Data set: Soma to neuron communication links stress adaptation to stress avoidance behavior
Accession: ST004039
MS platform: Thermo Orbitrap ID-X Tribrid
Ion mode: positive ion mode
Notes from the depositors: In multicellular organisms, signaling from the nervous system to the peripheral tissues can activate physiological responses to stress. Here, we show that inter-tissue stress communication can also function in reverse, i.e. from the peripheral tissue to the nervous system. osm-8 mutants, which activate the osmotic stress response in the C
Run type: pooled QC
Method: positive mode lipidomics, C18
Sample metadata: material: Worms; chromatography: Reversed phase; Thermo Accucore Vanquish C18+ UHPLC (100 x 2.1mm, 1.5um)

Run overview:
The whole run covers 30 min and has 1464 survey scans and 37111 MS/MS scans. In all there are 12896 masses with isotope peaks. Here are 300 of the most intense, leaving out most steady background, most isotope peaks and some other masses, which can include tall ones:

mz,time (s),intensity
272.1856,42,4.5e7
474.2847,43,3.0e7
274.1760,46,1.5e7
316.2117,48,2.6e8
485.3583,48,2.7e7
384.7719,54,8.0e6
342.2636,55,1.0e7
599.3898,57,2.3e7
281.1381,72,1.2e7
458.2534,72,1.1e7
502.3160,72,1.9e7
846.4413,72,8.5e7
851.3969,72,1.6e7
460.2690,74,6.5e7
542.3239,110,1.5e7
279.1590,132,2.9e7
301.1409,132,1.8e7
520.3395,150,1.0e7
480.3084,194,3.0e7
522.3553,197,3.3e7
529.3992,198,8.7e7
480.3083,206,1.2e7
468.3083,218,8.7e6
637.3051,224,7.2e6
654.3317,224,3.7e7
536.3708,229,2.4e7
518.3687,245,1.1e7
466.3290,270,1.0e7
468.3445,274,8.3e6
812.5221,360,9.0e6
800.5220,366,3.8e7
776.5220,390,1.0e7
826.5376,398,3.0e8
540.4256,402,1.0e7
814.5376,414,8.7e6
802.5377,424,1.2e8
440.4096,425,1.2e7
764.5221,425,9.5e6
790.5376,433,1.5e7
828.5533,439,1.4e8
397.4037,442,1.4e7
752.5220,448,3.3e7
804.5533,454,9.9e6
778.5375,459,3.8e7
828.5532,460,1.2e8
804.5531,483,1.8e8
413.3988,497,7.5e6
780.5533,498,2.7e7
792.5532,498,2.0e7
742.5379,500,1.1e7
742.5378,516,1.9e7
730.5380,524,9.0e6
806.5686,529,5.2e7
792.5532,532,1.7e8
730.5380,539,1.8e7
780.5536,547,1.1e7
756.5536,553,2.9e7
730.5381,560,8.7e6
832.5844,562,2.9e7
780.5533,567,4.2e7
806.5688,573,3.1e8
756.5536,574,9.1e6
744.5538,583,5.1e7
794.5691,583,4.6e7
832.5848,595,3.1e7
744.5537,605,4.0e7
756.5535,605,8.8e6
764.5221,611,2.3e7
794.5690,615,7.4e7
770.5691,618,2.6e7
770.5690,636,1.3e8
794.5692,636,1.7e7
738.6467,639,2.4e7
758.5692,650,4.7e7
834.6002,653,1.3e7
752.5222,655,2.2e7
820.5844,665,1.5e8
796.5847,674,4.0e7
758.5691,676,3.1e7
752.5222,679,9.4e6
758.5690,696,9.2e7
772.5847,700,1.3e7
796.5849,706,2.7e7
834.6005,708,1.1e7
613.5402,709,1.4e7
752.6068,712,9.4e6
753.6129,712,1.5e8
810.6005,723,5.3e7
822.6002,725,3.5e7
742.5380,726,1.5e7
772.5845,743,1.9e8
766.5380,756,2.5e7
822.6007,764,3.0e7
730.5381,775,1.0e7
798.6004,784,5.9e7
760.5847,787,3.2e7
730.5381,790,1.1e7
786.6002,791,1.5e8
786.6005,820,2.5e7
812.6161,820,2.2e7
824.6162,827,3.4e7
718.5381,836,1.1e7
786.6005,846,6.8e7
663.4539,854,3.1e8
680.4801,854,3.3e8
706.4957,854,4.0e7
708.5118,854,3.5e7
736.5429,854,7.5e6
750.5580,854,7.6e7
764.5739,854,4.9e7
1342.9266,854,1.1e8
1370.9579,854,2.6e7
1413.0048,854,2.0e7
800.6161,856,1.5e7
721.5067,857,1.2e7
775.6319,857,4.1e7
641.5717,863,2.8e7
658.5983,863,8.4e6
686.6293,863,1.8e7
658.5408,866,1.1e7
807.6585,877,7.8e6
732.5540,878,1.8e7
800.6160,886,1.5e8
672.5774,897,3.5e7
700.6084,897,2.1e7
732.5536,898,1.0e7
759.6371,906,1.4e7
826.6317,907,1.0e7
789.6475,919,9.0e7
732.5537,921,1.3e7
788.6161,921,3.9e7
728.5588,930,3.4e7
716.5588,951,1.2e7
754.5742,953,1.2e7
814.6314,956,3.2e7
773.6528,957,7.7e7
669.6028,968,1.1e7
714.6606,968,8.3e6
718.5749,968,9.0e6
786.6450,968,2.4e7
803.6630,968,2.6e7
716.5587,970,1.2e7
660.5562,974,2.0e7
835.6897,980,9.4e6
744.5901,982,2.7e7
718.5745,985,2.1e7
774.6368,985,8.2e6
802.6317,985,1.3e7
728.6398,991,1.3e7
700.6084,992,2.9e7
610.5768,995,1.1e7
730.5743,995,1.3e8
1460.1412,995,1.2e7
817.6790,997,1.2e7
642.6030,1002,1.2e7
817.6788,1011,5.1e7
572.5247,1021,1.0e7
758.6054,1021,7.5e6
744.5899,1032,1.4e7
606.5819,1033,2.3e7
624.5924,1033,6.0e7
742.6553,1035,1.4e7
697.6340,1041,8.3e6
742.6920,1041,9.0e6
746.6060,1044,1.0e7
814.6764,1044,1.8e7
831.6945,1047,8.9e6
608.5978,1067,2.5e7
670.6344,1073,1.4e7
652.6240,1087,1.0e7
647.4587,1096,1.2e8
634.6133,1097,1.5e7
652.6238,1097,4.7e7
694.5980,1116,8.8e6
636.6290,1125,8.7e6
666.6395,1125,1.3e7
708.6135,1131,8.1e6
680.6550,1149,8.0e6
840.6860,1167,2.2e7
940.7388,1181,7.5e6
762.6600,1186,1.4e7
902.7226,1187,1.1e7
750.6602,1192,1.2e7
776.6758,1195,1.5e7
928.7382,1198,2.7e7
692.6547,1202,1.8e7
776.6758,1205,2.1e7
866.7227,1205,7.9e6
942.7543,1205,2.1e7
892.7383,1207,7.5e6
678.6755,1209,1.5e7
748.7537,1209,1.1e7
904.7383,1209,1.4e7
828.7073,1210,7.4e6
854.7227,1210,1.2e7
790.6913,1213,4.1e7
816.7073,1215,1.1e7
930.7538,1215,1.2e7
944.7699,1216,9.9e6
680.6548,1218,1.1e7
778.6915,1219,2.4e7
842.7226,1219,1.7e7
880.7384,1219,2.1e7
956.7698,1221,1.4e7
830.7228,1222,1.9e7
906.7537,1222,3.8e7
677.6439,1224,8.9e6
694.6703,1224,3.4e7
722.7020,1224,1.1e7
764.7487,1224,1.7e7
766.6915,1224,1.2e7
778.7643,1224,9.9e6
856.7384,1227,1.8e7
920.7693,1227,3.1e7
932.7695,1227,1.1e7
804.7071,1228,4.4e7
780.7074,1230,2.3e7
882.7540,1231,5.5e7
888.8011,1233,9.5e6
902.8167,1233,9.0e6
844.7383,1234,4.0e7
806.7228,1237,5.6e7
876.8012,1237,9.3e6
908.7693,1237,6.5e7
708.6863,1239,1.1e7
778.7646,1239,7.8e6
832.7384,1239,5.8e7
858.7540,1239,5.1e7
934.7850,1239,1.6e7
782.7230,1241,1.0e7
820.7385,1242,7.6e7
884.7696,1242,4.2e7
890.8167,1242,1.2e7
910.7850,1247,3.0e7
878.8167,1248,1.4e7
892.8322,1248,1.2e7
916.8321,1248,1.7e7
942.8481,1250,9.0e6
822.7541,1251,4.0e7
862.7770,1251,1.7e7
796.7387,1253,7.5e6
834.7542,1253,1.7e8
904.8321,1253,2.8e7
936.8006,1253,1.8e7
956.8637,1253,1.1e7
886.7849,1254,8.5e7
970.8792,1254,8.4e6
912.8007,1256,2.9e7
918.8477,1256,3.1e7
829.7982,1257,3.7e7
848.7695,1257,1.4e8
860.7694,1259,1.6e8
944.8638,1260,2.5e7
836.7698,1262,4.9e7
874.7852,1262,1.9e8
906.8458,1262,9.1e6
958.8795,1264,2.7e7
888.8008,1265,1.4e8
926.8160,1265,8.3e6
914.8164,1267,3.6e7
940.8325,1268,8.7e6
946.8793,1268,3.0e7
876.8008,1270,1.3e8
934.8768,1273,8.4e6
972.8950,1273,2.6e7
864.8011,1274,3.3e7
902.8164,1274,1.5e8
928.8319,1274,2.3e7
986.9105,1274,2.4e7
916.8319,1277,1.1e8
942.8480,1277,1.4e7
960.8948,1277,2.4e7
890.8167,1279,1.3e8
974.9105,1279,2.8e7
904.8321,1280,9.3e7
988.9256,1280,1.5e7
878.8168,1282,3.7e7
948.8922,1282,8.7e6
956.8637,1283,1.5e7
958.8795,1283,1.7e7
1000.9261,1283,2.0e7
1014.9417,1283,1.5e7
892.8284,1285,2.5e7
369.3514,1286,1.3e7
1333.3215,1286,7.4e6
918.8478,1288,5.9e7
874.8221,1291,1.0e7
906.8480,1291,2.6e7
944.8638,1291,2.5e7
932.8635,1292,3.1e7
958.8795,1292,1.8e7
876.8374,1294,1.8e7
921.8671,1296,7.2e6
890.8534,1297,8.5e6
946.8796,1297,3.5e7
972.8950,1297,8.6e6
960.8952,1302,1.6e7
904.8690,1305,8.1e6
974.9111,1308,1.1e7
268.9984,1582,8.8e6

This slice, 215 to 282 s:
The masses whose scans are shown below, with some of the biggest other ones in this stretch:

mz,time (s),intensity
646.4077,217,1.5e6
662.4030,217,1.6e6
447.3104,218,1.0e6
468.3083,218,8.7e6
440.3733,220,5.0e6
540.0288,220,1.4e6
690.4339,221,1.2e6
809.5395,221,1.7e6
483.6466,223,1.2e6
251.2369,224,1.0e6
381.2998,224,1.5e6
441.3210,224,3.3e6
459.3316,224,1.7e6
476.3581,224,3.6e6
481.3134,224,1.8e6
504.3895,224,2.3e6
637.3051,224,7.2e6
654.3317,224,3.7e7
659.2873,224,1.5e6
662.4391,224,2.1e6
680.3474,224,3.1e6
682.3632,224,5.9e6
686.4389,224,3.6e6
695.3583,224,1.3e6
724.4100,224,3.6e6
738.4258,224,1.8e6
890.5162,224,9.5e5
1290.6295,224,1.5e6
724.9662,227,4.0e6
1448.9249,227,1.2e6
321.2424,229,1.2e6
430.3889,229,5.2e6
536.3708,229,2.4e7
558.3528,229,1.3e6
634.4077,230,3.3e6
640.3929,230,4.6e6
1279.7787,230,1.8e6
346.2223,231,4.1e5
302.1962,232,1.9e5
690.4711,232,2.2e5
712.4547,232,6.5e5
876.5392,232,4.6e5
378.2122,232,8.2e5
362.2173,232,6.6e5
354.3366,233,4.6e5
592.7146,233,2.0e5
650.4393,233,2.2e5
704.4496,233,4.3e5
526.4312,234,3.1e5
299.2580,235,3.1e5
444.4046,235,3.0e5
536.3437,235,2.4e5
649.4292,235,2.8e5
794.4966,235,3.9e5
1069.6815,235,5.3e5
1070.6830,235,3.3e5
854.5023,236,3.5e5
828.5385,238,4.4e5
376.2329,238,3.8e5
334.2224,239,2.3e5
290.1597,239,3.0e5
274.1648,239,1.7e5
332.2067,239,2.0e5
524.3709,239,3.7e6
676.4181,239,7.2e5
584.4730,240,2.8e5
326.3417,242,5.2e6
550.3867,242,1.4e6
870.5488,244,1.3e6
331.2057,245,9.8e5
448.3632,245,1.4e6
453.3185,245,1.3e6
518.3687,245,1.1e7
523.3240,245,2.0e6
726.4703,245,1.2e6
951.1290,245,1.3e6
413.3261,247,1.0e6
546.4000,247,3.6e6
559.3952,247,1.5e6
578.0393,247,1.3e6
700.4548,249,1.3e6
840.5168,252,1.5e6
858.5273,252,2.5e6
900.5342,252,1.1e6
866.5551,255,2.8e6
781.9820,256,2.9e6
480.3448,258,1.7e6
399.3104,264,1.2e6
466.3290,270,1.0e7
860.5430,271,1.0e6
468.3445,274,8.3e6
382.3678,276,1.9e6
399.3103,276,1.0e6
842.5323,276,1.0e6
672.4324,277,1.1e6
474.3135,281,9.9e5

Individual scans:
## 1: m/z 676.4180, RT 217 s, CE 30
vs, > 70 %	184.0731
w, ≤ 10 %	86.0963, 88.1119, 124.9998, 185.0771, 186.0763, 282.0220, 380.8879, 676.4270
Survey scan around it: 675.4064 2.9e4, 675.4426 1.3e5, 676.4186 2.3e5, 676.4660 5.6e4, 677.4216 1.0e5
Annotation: Likely formula C34H62NO10P ([M+H]+, ion C34H63NO10P+).
Peaks:
  184.0731 C5H15NO4P+

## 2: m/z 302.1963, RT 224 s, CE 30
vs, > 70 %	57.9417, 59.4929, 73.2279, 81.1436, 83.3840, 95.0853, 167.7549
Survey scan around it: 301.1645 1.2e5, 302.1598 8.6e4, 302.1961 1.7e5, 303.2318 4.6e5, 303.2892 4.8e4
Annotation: Composition C15H28NO5+; not identified further. This scan alone may not settle the call. Much of the strong signal is not assigned to this ion. The spectrum may be mixed.

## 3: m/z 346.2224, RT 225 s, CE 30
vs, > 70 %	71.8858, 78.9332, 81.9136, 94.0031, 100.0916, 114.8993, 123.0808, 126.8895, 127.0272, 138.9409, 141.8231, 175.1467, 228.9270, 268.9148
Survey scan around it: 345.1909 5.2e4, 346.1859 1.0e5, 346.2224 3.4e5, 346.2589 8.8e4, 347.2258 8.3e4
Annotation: Composition C17H32NO6+; not identified further. This scan alone may not settle the call. Much of the strong signal is not assigned to this ion.

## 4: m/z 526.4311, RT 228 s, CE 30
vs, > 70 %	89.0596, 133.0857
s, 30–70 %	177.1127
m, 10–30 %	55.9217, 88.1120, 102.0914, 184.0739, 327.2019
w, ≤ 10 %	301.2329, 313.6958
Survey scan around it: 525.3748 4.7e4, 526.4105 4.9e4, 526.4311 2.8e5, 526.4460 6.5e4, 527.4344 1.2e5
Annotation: Likely formula C27H56O8 ([M+NH4]+, ion C27H60NO8+). Likely class: Organooxygen compounds.
Candidates for C27H56O8 [M+NH4]+, with the chance of each:
  CCCCCCCCCCCCCOCCOCCOCCOCCOCCOCCOCCO (0.19)
  CCCCCCCCCCCC(C)OCCOCCOCCOCCOCCOCCOCCO (in silico) (0.10)
  something else (0.71)

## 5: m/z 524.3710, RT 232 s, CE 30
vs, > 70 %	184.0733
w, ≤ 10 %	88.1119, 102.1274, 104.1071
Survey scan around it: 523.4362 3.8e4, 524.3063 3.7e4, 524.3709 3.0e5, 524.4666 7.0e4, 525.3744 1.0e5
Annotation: Composition C26H55NO7P+; not identified further. Likely class: Glycerophospholipids.
Peaks:
  102.1274 C6H16N+
  104.1071 C5H14NO+
  184.0733 C5H15NO4P+

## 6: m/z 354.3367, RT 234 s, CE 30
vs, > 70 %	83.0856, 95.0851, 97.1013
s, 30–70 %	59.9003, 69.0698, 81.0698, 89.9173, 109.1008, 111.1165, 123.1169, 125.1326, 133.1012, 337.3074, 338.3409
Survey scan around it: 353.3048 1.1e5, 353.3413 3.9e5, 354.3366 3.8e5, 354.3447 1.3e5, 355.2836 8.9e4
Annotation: Composition C22H44NO2+; not identified further.
Peaks:
  69.0698 C5H9+
  81.0698 C6H9+
  83.0856 C6H11+
  95.0851 C7H11+
  97.1013 C7H13+
  109.1008 C8H13+
  111.1165 C8H15+
  123.1169 C9H15+
  125.1326 C9H17+
  133.1012 C10H13+

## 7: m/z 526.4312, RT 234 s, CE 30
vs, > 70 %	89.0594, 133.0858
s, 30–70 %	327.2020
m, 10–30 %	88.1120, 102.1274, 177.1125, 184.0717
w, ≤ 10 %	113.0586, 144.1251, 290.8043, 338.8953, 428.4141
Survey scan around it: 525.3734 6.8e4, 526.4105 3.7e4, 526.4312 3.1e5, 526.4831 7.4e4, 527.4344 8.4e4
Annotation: Likely formula C27H56O8 ([M+NH4]+, ion C27H60NO8+). Likely class: Organooxygen compounds.
Peaks:
  113.0586 C6H9O2+
Candidates for C27H56O8 [M+NH4]+, with the chance of each:
  CCCCCCCCCCCCCOCCOCCOCCOCCOCCOCCOCCO (0.19)
  CCCCCCCCCCCC(C)OCCOCCOCCOCCOCCOCCOCCO (in silico) (0.10)
  something else (0.71)

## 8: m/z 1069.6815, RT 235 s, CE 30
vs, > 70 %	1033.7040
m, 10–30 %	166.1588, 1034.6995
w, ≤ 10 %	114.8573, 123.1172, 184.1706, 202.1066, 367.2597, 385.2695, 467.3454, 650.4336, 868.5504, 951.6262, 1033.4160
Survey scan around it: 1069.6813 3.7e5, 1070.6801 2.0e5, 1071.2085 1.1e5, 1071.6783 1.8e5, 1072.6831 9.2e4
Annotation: Neutral losses: HCl to 1033.7040. Low-mass fragments fit 166.1588 C11H20N+.

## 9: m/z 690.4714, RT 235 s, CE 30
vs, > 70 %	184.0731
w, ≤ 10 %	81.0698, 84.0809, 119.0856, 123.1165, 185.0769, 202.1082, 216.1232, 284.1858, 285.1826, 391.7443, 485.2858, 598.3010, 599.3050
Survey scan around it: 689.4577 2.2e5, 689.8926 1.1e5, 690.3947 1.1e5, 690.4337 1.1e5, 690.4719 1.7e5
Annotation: Tentatively the lipid PC 28:2;O (C36H68NO9P, [M+H]+). This scan alone may not settle the call. The spectrum may be mixed.
Peaks:
  119.0856 C9H11+
  123.1165 C9H15+
  184.0731 C5H15NO4P+
  216.1232 C10H18NO4+
  285.1826 C12H30O5P+
  485.2858 C22H46O9P+

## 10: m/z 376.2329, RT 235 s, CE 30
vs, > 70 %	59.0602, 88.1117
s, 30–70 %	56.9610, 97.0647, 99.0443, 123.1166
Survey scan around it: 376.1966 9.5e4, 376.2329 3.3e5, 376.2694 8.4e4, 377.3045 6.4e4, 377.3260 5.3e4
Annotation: Best ion formula, uncertain: C18H34NO7+. This scan alone may not settle the call.
Peaks:
  88.1117 C5H14N+
  97.0647 C6H9O+
  99.0443 C5H7O2+
  123.1166 C9H15+

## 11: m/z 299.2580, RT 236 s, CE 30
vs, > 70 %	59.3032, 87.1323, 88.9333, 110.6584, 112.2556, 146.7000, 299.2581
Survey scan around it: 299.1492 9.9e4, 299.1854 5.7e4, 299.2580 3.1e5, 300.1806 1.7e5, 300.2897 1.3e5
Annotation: Best ion formula, uncertain: C18H35O3+. This scan alone may not settle the call. Much of the strong signal is not assigned to this ion.

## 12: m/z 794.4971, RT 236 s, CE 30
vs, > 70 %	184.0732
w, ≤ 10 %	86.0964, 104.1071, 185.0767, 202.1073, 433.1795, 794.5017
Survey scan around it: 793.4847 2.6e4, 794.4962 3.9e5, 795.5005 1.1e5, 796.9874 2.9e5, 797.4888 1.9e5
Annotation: Probably PS 37:6, C43H72NO10P, as [M+H]+.
Peaks:
  184.0732 C5H15NO4P+
  794.5017 C43H73NO10P+ precursor

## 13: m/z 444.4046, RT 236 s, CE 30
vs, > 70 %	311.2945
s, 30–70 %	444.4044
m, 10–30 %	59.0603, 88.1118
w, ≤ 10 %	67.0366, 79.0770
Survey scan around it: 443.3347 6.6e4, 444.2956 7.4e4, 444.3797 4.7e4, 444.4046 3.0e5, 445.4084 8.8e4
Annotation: Best ion formula, uncertain: C26H54NO4+.
Peaks:
  88.1118 C5H14N+
  311.2945 C20H39O2+
  444.4044 C26H54NO4+ precursor
Candidates for C26H54NO4 [M]+, with the chance of each:
  ethyl-bis(2-hydroxyethyl)-(2-octadecanoyloxyethyl)azanium, CCCCCCCCCCCCCCCCCC(=O)OCC[N+](CC)(CCO)CCO (0.06)
  CCCCCCCCCCCCCCCCCC(=O)OCC[N+](C)(C)CCOCCO (in silico) (0.04)
  something else (0.90)

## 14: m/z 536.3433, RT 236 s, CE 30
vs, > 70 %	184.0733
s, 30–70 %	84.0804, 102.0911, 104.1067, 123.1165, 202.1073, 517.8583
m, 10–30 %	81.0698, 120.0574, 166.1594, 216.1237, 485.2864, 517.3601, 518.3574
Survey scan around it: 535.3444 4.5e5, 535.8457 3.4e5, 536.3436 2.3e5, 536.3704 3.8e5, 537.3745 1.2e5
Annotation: Low-mass fragments fit 123.1165 C9H15+, 104.1067 C5H14NO+, 102.0911 C5H12NO+, 84.0804 C5H10N+, 81.0698 C6H9+. The spectrum may be mixed.

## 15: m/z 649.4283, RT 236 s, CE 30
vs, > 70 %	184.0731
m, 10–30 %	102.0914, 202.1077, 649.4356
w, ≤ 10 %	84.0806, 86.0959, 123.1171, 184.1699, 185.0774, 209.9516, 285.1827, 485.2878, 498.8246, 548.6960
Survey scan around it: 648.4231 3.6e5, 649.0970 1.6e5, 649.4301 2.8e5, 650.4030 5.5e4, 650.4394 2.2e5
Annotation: Low-mass fragments fit 102.0914 C5H12NO+, 84.0806 C5H10N+.

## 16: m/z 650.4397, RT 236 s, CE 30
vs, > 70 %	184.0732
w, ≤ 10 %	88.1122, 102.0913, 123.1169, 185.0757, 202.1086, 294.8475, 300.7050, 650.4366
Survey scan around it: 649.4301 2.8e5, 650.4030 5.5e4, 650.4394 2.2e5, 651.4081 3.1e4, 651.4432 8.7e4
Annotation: Probably PC 25:1;O, C33H64NO9P, as [M+H]+.
Peaks:
  102.0913 C5H12NO+
  184.0732 C5H15NO4P+
  650.4366 C33H65NO9P+ precursor

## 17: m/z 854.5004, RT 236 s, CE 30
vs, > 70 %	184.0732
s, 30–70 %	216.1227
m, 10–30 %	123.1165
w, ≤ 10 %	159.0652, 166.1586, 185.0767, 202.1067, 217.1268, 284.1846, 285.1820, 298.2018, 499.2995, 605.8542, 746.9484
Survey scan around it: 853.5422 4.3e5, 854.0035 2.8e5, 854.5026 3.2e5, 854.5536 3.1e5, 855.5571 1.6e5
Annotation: Low-mass fragments fit 166.1586 C11H20N+, 123.1165 C9H15+. The spectrum may be mixed.

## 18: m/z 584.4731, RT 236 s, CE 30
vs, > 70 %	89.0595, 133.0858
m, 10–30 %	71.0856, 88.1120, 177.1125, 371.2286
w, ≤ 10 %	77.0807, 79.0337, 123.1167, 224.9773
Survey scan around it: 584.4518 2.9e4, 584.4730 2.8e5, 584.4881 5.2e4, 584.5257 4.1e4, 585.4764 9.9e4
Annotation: [M+NH4]+ of C30H62O9; a weak lead is CCCCCCCCCCCCCCOCCOCCOCCOCCOCCOCCOCCOCCO or something close to it. Likely class: Organooxygen compounds.
Peaks:
  71.0856 C5H11+
  89.0595 C4H9O2+
  123.1167 C9H15+
  133.0858 C6H13O3+
  177.1125 C8H17O4+

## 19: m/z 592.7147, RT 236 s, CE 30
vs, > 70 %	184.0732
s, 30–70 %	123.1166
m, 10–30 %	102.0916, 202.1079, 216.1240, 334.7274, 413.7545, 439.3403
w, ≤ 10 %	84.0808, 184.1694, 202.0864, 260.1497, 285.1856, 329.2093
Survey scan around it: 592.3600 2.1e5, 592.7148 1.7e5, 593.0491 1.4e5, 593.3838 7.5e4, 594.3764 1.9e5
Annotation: Low-mass fragments fit 123.1166 C9H15+, 102.0916 C5H12NO+, 84.0808 C5H10N+. The spectrum may be mixed.

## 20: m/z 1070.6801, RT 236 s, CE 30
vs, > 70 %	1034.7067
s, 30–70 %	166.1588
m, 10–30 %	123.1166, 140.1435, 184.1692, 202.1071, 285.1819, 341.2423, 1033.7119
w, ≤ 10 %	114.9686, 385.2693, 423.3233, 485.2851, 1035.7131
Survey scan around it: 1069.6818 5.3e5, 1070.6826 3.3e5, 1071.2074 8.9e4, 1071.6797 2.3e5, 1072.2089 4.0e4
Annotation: Low-mass fragments fit 166.1588 C11H20N+, 140.1435 C9H18N+, 123.1166 C9H15+.

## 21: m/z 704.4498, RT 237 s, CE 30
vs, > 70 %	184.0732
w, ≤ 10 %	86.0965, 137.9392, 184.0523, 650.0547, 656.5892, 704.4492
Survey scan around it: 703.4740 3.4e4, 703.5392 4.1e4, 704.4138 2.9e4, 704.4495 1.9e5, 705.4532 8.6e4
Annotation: Probably PS 30:2, C36H66NO10P, as [M+H]+. This scan alone may not settle the call.
Peaks:
  184.0732 C5H15NO4P+
  704.4492 C36H67NO10P+ precursor

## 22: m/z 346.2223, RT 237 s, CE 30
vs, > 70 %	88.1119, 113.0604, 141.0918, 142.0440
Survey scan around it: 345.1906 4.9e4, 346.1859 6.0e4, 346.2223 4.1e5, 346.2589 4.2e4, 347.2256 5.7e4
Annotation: Best ion formula, uncertain: C17H32NO6+. This scan alone may not settle the call.
Peaks:
  88.1119 C5H14N+
  113.0604 C6H9O2+

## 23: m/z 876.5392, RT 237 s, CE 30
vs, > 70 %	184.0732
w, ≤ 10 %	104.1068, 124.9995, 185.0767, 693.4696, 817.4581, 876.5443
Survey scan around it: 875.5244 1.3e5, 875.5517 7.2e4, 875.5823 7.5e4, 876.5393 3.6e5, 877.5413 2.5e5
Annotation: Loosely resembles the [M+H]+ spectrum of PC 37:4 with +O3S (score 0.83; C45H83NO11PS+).

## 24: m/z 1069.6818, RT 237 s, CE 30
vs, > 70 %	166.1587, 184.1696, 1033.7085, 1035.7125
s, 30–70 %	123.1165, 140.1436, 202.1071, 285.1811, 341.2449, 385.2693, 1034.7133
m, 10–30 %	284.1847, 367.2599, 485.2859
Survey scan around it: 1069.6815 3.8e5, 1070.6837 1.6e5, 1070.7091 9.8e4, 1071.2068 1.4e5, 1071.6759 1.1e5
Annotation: Low-mass fragments fit 166.1587 C11H20N+, 140.1436 C9H18N+, 123.1165 C9H15+.

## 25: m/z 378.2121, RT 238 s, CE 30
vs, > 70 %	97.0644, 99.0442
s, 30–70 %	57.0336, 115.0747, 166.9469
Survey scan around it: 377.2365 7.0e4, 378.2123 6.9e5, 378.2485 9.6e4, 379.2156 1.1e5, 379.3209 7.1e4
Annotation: Best ion formula, uncertain: C17H32NO8+.
Peaks:
  57.0336 C3H5O+
  97.0644 C6H9O+
  99.0442 C5H7O2+
  115.0747 C6H11O2+

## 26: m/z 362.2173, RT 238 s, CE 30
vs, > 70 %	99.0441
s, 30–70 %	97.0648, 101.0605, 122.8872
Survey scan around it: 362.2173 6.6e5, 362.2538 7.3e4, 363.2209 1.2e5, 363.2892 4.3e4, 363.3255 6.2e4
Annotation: Best ion formula, uncertain: C17H32NO7+.
Peaks:
  97.0648 C6H9O+
  99.0441 C5H7O2+
  101.0605 C5H9O2+
Candidates for C17H28O7 [M+NH4]+, with the chance of each:
  [6-oxo-6-(2-prop-2-enoyloxyethoxy)hexyl] 6-hydroxyhexanoate, C=CC(=O)OCCOC(=O)CCCCCOC(=O)CCCCCO (0.30)
  something else (0.70)

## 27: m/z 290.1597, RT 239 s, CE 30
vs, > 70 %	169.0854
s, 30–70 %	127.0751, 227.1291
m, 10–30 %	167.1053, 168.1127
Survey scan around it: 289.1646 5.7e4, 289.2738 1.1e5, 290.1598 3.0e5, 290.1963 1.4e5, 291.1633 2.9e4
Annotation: Likely formula C13H20O6 ([M+NH4]+, ion C13H24NO6+). This scan alone may not settle the call.
Peaks:
  127.0751 C7H11O2+
  169.0854 C9H13O3+

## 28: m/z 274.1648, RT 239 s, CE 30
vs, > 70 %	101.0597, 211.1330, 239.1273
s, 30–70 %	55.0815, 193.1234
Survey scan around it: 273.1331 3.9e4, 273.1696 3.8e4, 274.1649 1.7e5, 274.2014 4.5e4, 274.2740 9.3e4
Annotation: Best ion formula, uncertain: C13H24NO5+. The spectrum may be mixed.
Peaks:
  101.0597 C5H9O2+
  211.1330 C12H19O3+ (loss of CH5NO2)
  239.1273 C13H19O4+ (loss of H2O + NH3)

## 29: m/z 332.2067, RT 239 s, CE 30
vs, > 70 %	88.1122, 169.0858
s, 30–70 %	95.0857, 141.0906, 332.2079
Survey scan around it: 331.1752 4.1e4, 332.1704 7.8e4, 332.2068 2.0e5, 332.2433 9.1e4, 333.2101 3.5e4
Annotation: Composition C16H30NO6+; not identified further.
Peaks:
  88.1122 C5H14N+
  95.0857 C7H11+
  141.0906 C8H13O2+
  169.0858 C9H13O3+
  332.2079 C16H30NO6+ precursor

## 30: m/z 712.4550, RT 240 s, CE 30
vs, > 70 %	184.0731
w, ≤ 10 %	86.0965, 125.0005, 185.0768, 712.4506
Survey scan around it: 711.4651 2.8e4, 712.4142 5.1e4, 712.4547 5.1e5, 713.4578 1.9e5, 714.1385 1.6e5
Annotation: Comes out with scan 9, and the two masses fit one molecule, C36H68NO9P, as [M+H]+ there and [M+Na]+ here. Going by this scan only: Best ion formula, uncertain: C38H67NO9P+.
Peaks:
  184.0731 C5H15NO4P+
  712.4506 C38H67NO9P+ precursor

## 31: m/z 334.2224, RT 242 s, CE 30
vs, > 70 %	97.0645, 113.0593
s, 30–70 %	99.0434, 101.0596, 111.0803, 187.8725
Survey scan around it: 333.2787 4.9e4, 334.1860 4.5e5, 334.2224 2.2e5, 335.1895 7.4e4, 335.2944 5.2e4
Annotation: Composition C16H32NO6+; not identified further.
Peaks:
  97.0645 C6H9O+
  99.0434 C5H7O2+
  101.0596 C5H9O2+
  111.0803 C7H11O+
  113.0593 C6H9O2+

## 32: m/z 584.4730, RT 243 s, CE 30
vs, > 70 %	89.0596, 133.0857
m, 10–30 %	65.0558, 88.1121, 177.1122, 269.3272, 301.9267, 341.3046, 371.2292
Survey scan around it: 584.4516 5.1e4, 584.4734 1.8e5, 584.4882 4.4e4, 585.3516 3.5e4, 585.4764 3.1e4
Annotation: Composition C30H66NO9+; not identified further. Likely class: Organooxygen compounds.
Peaks:
  89.0596 C4H9O2+
  133.0857 C6H13O3+
  177.1122 C8H17O4+

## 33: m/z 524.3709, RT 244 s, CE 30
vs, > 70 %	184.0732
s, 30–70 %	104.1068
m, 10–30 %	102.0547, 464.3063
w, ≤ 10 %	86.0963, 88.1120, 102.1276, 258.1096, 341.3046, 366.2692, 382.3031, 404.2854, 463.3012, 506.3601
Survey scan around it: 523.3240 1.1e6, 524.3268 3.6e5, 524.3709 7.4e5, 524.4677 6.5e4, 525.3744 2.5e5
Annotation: Level 3: LPC 18:0 | C26H54NO7P | [M+H]+.
Peaks:
  86.0963 C5H12N+
  102.0547 C4H8NO2+
  104.1068 C5H14NO+
  184.0732 C5H15NO4P+
  506.3601 C26H53NO6P+ (loss of H2O)

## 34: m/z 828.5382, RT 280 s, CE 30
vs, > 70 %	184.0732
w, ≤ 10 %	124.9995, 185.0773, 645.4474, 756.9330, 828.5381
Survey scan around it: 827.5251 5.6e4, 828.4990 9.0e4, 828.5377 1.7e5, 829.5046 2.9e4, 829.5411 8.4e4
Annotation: [M+H]+ of C44H78NO11P; a weak lead is CCCCCC=CCC1C(=CC2OC2CCCC(=O)OC(COC(=O)CCCCCCCCCCCCCCC)COP(=O)([O-])OCC[N+](C)(C)C)C(=O)CC1O or something close to it. Likely class: Glycerophospholipids.
Peaks:
  184.0732 C5H15NO4P+
  828.5381 C44H79NO11P+ precursor
Candidates for C44H78NO11P [M+H]+, with the chance of each:
  CCCCCC=CCC1C(=CC2OC2CCCC(=O)OC(COC(=O)CCCCCCCCCCCCCCC)COP(=O)([O-])OCC[N+](C)(C)C)C(=O)CC1O (0.41)
  CCCCCCC=CCCCCCCCC(=O)OCC(COP(=O)([O-])OCC[N+](C)(C)C)OC(=O)CCCC=CCC1C(=O)CC(O)C1C=CC(O)CCCCC (0.03)
  something else (0.56)

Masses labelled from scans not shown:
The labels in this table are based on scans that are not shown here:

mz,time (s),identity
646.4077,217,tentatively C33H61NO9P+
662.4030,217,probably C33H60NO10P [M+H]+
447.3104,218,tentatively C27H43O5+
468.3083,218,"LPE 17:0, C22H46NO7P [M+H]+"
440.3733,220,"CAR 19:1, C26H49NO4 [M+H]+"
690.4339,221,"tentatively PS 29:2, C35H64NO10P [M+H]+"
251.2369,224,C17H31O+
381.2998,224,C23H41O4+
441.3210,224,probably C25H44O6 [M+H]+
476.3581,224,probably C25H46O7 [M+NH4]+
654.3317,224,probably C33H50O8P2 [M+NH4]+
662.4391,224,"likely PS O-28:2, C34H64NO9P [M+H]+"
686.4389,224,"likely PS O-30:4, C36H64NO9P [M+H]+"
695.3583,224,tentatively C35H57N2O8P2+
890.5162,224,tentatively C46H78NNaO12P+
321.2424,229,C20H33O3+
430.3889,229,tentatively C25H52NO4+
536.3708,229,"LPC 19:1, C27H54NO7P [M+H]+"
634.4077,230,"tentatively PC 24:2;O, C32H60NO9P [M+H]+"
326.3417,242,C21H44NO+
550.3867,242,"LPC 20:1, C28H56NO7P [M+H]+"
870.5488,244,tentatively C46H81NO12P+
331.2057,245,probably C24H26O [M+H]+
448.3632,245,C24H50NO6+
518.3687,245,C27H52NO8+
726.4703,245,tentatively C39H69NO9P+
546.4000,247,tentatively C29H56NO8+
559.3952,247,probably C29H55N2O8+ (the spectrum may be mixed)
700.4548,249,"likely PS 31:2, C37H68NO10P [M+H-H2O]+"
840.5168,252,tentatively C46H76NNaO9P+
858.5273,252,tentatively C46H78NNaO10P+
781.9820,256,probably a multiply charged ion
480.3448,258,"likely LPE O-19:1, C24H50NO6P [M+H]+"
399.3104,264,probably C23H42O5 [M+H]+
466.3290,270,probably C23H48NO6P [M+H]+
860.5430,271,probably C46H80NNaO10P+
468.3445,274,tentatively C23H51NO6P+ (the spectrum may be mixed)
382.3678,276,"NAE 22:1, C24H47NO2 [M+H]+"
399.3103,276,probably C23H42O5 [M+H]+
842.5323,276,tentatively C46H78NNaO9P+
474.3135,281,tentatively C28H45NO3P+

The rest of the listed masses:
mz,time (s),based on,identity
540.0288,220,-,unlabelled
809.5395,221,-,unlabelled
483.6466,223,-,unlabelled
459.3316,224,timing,probably [M+H]+ of the molecule that gives 476.3581 (C25H46O7)
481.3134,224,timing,probably [M+Na]+ of the molecule that gives 476.3581 (C25H46O7)
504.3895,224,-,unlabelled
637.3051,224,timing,probably [M+H]+ of the molecule that gives 654.3317 (C33H50O8P2)
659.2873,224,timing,probably [M+Na]+ of the molecule that gives 654.3317 (C33H50O8P2)
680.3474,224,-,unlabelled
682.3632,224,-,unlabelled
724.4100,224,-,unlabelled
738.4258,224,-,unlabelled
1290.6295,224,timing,probably [2M+NH4]+ of the molecule that gives 654.3317 (C33H50O8P2)
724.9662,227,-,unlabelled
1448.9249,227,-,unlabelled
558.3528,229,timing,probably [M+Na]+ of the molecule that gives 536.3708 (LPC 19:1)
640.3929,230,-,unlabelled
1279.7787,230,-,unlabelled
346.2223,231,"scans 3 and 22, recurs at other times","probably C17H32NO6+ (the spectrum may be mixed) (perhaps background, or a peak's tail)"
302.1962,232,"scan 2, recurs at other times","probably C15H28NO5+ (the spectrum may be mixed) (perhaps background, or a peak's tail)"
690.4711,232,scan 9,"tentatively PC 28:2;O, C36H68NO9P [M+H]+ (the spectrum may be mixed)"
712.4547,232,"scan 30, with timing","tentatively C38H67NO9P+, though it may just be [M+Na]+ of the molecule that gives 690.4711 (tentatively PC 28:2;O)"
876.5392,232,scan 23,unlabelled
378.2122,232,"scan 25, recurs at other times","tentatively C17H32NO8+ (perhaps background, or a peak's tail)"
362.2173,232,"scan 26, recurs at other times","tentatively C17H32NO7+ (perhaps background, or a peak's tail)"
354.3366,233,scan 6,C22H44NO2+
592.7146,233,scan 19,unlabelled
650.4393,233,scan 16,"likely PC 25:1;O, C33H64NO9P [M+H]+"
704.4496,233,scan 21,"likely PS 30:2, C36H66NO10P [M+H]+"
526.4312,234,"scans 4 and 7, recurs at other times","probably C27H56O8 [M+NH4]+ (perhaps background, or a peak's tail)"
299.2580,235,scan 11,tentatively C18H35O3+ (the spectrum may be mixed)
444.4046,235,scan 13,tentatively C26H54NO4+
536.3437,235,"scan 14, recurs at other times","unlabelled (perhaps background, or a peak's tail)"
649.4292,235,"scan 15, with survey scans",probably an isotope peak of 649.0969
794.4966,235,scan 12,"likely PS 37:6, C43H72NO10P [M+H]+"
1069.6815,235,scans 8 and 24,unlabelled
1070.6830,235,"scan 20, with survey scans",probably an isotope peak of 1069.6815
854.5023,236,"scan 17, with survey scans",probably an isotope peak of 854.0029
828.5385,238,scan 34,"tentatively CCCCCC=CCC1C(=CC2OC2CCCC(=O)OC(COC(=O)CCCCCCCCCCCCCCC)COP(=O)([O-])OCC[N+](C)(C)C)C(=O)CC1O or an isomer, C44H78NO11P [M+H]+"
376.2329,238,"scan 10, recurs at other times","tentatively C18H34NO7+ (perhaps background, or a peak's tail)"
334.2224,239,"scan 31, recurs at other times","C16H32NO6+ (perhaps background, or a peak's tail)"
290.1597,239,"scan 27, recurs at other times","probably C13H20O6 [M+NH4]+ (perhaps background, or a peak's tail)"
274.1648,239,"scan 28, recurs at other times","tentatively C13H24NO5+ (the spectrum may be mixed) (perhaps background, or a peak's tail)"
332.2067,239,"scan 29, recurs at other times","C16H30NO6+ (perhaps background, or a peak's tail)"
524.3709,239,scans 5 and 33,"LPC 18:0, C26H54NO7P [M+H]+"
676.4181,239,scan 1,probably C34H62NO10P [M+H]+
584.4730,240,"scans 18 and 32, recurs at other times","tentatively CCCCCCCCCCCCCCOCCOCCOCCOCCOCCOCCOCCOCCO or an isomer, C30H62O9 [M+NH4]+, usually a lab contaminant (perhaps background, or a peak's tail)"
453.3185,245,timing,probably [M+Na]+ of the molecule that gives 448.3632 (C24H46O6)
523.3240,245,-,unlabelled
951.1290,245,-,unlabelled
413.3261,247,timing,probably [M+H-H2O]+ of the molecule that gives 448.3632 (C24H46O6)
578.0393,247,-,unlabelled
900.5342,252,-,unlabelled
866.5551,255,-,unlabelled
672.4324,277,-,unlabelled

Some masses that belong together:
- At 224 s, 4 masses probably come from one molecule, C33H50O8P2: 654.3317 [M+NH4]+, 637.3051 [M+H]+, 659.2873 [M+Na]+ and 1290.6295 [2M+NH4]+.
- At 224 s, 3 masses probably come from one molecule, C25H46O7: 476.3581 [M+NH4]+, 459.3316 [M+H]+ and 481.3134 [M+Na]+.
- At 229 s, 2 masses probably come from one molecule, LPC 19:1 (C27H54NO7P): 536.3708 [M+H]+ and 558.3528 [M+Na]+.
- At 245 s, 3 masses probably come from one molecule, C24H46O6: 448.3632 [M+NH4]+, 453.3185 [M+Na]+ and 413.3261 [M+H-H2O]+.